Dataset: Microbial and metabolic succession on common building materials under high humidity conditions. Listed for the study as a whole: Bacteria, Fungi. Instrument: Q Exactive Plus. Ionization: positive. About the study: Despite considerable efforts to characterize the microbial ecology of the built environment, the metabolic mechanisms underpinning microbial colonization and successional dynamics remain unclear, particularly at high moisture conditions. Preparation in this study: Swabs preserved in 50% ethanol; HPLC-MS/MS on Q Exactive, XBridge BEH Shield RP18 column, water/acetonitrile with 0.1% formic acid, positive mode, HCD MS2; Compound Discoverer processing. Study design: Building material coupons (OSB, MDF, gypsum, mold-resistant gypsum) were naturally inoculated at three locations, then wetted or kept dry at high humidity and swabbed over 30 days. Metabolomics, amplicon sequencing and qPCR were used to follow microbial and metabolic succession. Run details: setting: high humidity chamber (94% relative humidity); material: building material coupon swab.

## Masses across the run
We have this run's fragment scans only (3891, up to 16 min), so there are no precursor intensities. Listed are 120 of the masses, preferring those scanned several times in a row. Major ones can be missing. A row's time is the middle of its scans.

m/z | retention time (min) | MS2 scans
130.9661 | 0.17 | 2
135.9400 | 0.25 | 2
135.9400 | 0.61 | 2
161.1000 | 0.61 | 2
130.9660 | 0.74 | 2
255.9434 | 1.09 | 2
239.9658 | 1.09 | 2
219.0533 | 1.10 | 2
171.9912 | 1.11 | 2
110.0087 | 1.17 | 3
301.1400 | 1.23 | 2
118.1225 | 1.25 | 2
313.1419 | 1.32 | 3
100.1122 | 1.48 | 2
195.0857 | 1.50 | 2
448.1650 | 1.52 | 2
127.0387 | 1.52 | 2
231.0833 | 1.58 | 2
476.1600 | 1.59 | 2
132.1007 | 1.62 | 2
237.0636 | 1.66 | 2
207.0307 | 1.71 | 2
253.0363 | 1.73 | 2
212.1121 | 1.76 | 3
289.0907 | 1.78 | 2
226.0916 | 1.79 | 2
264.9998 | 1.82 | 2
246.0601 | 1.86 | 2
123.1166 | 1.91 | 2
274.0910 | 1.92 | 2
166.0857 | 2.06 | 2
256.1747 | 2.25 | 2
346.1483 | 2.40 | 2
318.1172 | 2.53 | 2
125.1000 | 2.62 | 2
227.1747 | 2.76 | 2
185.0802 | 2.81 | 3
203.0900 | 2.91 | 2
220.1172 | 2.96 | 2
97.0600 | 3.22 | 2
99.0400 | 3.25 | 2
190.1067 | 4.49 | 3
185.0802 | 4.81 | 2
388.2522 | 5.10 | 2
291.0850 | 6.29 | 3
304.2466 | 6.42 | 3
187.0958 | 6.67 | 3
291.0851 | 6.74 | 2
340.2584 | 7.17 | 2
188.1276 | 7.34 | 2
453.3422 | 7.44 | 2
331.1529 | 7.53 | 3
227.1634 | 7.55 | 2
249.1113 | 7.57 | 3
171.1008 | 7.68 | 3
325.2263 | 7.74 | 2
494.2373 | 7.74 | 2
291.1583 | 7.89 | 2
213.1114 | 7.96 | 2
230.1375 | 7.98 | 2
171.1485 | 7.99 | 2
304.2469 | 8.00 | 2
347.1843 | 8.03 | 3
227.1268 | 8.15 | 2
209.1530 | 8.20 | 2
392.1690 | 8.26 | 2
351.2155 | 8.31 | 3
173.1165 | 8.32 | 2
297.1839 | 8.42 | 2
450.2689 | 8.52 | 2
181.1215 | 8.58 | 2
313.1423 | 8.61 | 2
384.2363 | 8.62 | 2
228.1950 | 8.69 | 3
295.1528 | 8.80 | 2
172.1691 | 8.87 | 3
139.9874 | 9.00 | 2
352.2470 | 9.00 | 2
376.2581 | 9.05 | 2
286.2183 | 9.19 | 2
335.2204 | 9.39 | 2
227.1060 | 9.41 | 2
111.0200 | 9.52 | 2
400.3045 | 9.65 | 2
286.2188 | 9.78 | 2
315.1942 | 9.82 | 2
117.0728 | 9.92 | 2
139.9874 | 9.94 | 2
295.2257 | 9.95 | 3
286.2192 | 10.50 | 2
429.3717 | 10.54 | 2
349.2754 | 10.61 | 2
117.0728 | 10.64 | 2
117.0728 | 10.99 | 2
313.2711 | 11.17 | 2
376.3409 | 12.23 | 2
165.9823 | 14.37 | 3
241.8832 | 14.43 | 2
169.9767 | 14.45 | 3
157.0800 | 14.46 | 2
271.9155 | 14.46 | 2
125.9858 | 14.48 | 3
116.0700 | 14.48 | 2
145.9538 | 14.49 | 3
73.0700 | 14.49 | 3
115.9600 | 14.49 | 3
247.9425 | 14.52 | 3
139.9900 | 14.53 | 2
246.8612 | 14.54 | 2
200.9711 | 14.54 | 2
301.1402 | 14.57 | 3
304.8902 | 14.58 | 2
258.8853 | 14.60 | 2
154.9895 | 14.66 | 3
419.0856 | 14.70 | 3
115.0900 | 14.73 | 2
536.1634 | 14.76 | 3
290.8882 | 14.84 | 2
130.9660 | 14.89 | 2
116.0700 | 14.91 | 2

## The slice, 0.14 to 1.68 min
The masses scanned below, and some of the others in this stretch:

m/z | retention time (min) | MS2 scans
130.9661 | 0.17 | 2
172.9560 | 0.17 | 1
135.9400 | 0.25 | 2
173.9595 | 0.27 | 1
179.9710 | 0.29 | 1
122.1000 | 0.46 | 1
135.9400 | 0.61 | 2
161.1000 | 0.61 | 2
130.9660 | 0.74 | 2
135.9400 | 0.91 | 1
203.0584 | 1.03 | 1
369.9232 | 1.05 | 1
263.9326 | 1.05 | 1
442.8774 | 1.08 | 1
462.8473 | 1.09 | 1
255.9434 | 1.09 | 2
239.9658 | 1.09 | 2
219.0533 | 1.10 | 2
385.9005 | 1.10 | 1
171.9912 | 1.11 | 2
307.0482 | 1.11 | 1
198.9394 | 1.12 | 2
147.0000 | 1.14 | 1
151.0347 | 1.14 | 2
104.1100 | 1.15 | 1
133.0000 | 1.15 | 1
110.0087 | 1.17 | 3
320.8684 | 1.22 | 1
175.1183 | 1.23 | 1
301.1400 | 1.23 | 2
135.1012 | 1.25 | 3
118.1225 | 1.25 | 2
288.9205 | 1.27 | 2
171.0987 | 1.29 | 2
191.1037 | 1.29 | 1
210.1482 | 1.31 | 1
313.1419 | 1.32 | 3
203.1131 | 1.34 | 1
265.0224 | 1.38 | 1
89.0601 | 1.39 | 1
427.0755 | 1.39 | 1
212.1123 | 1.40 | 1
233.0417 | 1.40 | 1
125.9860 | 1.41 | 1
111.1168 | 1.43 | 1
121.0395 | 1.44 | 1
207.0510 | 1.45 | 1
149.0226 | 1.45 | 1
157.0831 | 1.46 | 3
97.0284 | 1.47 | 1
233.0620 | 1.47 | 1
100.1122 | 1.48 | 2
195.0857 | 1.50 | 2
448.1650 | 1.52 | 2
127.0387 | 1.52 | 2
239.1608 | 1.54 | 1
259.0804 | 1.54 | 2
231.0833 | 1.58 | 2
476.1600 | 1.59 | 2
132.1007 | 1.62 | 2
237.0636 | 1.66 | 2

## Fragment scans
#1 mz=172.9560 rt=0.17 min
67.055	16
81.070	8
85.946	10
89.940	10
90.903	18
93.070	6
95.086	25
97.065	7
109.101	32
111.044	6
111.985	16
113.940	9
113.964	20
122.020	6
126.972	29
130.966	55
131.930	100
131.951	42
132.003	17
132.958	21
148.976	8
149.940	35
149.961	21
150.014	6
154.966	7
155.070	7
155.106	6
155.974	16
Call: Likely inorganic or metal-containing ion. (p = 0.65)

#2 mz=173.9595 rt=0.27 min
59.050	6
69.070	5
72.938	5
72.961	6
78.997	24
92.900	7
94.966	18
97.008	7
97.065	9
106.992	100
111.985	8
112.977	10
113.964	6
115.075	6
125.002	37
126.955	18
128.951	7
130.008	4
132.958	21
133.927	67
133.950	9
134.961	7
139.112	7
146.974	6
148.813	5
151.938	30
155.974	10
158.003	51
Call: No annotation.

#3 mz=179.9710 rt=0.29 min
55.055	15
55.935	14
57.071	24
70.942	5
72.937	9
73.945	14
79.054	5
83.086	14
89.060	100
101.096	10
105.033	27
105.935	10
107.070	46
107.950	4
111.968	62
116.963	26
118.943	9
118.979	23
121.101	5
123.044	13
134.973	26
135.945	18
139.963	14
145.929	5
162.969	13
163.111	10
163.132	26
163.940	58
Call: Unassigned.

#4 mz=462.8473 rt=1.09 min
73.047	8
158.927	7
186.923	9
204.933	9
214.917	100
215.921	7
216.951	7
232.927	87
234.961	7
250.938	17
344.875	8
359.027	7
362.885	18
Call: Likely inorganic or metal-containing ion. (p = 0.80)

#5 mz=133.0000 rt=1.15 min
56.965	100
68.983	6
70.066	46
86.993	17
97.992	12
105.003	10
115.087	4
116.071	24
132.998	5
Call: Unassigned.

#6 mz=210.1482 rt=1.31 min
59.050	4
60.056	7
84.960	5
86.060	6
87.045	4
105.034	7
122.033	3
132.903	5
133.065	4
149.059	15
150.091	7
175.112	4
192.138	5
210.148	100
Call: Likely formula C12H19NO2 ([M+H]+, ion C12H20NO2+). (p = 0.86).
Peak assignments:
- 210.148: C12H20NO2+ (precursor)
- 192.138: C12H18NO+ loss of H2O
- 175.112: C12H15O+ loss of H2O + NH3
- 150.091: C9H12NO+ loss of C3H8O
- 133.065: C9H9O+
- 105.034: C7H5O+
- 87.045: C4H7O2+ loss of C8H13N
- 86.060: C4H8NO+ loss of C8H12O
- 59.050: C3H7O+ loss of C9H13NO

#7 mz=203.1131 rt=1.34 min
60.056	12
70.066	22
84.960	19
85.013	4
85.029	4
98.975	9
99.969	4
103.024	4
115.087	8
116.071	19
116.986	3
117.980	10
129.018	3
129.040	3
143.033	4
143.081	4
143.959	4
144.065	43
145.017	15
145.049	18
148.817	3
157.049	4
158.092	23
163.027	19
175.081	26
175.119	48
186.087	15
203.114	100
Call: Ion formula C7H15N4O3+; adduct and structure open. (p = 0.90). Likely class: Carboxylic acids and derivatives.
Peak assignments:
- 203.114: C7H15N4O3+ (precursor)
- 186.087: C7H12N3O3+ loss of NH3
- 175.119: C6H15N4O2+ loss of CO
- 158.092: C6H12N3O2+ loss of CH3NO
- 144.065: C6H10NO3+ loss of CH5N3
- 143.081: C6H11N2O2+ loss of CH4N2O
- 116.071: C5H10NO2+ loss of C2H5N3O
- 115.087: C5H11N2O+ loss of C2H4N2O2
- 85.029: C4H5O2+ loss of C3H10N4O
- 70.066: C4H8N+ loss of C3H7N3O3

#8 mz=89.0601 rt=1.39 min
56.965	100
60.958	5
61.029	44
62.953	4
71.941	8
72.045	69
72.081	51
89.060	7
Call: Precursor loses C2H4 to 61.029. Fragments with one fitting formula: 61.029 C2H5O2+.

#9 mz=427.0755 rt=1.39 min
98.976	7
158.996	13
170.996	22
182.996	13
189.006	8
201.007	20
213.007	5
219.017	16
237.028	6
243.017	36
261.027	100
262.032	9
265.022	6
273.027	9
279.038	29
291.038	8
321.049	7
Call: Likely metal adduct ion. (p = 0.58)

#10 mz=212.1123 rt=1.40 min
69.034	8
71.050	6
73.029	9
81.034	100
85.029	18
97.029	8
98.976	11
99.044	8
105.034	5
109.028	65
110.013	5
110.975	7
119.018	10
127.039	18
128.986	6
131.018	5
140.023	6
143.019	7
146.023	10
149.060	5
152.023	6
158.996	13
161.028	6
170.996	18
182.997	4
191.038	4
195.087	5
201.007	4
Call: Likely Quebrachitol, COC1C(O)C(O)C(O)C(O)C1O or a close isomer (C7H14O6, [M+NH4]+). (p = 0.76). Likely class: Organooxygen compounds.
Peak assignments:
- 195.087: C7H15O6+ loss of NH3
- 127.039: C6H7O3+
- 109.028: C6H5O2+
- 105.034: C7H5O+
- 99.044: C5H7O2+
- 97.029: C5H5O2+
- 85.029: C4H5O2+
- 81.034: C5H5O+
- 73.029: C3H5O2+
- 71.050: C4H7O+
- 69.034: C4H5O+
Possible structures for C7H14O6 [M+NH4]+ (probability):
- Quebrachitol, COC1C(O)C(O)C(O)C(O)C1O (0.42)
- other (0.58)

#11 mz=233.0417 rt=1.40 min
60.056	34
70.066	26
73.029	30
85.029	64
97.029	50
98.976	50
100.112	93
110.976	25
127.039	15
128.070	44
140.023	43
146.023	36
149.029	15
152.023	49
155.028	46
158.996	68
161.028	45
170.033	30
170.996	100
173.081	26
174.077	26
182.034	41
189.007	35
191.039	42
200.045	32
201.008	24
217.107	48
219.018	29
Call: Elutes with scan 10, and the two masses fit one molecule, C7H14O6, as [M+NH4]+ there and [M+K]+ here. Going by this scan only: Fragments with one fitting formula: 127.039 C6H7O3+, 97.029 C5H5O2+, 85.029 C4H5O2+, 73.029 C3H5O2+.

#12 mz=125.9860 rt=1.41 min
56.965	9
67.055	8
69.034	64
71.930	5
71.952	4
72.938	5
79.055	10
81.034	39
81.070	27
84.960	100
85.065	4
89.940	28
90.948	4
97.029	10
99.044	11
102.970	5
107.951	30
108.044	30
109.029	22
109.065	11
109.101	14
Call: Unassigned.

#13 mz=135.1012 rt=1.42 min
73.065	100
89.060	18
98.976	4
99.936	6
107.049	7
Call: Likely 2-(2-Ethoxyethoxy)ethanol, CCOCCOCCO (C6H14O3, [M+H]+). (p = 0.74). Likely class: Organooxygen compounds. A better scan would help confirm this.
Peak assignments:
- 89.060: C4H9O2+ loss of C2H6O
- 73.065: C4H9O+ (*CCOCC)
Possible structures for C6H14O3 [M+H]+ (probability):
- 2-(2-Ethoxyethoxy)ethanol, CCOCCOCCO (0.74)
- other (0.26)

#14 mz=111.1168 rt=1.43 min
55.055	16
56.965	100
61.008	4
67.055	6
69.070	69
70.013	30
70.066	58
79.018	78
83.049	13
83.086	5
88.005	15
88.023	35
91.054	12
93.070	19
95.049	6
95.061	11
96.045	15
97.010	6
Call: Precursor loses C3H6 to 69.070, C4H8 to 55.055. Fragments with one fitting formula: 83.086 C6H11+, 69.070 C5H9+, 67.055 C5H7+, 55.055 C4H7+.

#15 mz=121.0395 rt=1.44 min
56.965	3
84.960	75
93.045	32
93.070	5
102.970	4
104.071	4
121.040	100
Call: Best ion formula, uncertain: C6H5N2O+.

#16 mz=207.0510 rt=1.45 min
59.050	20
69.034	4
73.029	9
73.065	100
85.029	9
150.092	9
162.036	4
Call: Fragments with one fitting formula: 85.029 C4H5O2+, 73.065 C4H9O+, 73.029 C3H5O2+, 59.050 C3H7O+. Formula candidates: C8H15O2S2+, score 0.24.

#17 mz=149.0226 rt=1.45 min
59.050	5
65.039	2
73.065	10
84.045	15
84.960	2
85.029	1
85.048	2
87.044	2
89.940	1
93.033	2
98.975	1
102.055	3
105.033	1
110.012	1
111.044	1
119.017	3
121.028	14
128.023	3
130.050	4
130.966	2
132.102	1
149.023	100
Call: Best ion formula, uncertain: C8H5O3+. May be an in-source fragment.

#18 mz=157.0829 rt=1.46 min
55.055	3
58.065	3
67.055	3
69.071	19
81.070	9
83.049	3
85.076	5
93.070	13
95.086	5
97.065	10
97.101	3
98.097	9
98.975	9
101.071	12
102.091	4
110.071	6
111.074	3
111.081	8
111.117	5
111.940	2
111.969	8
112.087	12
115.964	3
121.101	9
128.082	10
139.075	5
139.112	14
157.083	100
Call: Fragments with one fitting formula: 101.071 C4H9N2O+, 85.076 C4H9N2+, 83.049 C5H7O+.

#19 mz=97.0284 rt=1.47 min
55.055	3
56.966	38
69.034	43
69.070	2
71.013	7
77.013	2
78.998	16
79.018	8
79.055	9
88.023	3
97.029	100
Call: Best ion formula, uncertain: C5H5O2+.

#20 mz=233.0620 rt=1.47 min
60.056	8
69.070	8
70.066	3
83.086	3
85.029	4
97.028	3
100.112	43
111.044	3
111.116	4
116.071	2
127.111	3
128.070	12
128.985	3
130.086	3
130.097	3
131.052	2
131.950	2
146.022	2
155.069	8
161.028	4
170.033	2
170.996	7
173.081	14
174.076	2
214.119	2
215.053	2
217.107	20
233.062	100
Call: Best ion formula, uncertain: C7H14NaO7+. This ion alone may not settle the call.

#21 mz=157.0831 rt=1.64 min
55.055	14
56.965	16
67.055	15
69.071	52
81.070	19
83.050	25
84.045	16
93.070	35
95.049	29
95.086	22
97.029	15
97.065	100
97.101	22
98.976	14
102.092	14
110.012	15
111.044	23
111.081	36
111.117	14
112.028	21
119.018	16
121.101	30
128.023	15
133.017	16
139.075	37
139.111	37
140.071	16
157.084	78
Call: Best ion formula, uncertain: C6H14NaO3+. A better scan would help confirm this.

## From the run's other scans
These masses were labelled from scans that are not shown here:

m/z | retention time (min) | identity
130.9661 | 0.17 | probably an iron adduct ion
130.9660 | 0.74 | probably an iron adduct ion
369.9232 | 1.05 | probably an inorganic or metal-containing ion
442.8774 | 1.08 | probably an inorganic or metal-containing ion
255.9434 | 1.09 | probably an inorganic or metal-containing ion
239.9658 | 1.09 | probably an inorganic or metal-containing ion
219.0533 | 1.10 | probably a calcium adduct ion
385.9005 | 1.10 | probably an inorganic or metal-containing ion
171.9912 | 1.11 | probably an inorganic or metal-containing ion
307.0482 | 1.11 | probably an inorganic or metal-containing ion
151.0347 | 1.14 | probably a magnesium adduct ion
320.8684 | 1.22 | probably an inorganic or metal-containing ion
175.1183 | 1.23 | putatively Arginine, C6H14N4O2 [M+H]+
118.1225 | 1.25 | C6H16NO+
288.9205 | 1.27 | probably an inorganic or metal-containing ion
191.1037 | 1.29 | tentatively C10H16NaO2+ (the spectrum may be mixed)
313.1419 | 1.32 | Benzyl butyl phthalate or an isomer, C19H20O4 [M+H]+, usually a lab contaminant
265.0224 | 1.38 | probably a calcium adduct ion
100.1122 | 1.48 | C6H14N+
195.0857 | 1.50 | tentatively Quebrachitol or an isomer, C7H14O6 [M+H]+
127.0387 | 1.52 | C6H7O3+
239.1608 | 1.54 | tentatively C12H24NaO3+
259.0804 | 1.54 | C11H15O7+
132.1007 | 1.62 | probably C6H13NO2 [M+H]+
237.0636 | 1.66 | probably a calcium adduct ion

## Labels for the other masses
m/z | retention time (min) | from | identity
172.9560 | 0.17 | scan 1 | probably an inorganic or metal-containing ion
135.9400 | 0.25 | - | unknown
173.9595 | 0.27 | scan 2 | unknown
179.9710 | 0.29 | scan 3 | unknown
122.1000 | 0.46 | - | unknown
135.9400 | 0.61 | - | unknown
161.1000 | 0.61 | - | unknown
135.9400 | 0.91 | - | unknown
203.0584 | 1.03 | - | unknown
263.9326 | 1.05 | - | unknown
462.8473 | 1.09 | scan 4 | probably an inorganic or metal-containing ion
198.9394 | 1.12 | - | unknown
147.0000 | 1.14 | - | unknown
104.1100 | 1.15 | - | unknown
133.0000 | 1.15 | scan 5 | unknown
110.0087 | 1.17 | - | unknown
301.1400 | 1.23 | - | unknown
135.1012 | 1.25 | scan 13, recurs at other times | likely 2-(2-Ethoxyethoxy)ethanol, C6H14O3 [M+H]+, usually a lab contaminant (perhaps background, or a peak's tail)
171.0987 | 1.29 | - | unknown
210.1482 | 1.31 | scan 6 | probably C12H19NO2 [M+H]+
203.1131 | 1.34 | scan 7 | C7H15N4O3+
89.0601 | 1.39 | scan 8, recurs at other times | unknown (perhaps background, or a peak's tail)
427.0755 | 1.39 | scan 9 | probably a metal adduct ion
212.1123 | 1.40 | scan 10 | likely Quebrachitol or an isomer, C7H14O6 [M+NH4]+
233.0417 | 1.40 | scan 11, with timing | probably [M+K]+ of the molecule that gives 212.1123 (likely Quebrachitol or an isomer)
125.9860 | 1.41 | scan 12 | unknown
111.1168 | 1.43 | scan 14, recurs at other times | unknown (perhaps background, or a peak's tail)
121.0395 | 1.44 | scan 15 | tentatively C6H5N2O+
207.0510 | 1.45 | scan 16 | unknown
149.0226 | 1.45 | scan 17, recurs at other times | tentatively C8H5O3+ (perhaps background, or a peak's tail)
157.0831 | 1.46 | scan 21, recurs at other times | tentatively C6H14NaO3+ (perhaps background, or a peak's tail)
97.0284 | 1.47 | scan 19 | tentatively C5H5O2+
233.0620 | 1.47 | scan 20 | tentatively C7H14NaO7+
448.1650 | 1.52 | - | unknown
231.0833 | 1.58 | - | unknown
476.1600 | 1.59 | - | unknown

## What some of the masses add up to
- At 1.40 min, 2 masses probably come from one molecule, likely Quebrachitol or an isomer (C7H14O6): 212.1123 [M+NH4]+ and 233.0417 [M+K]+.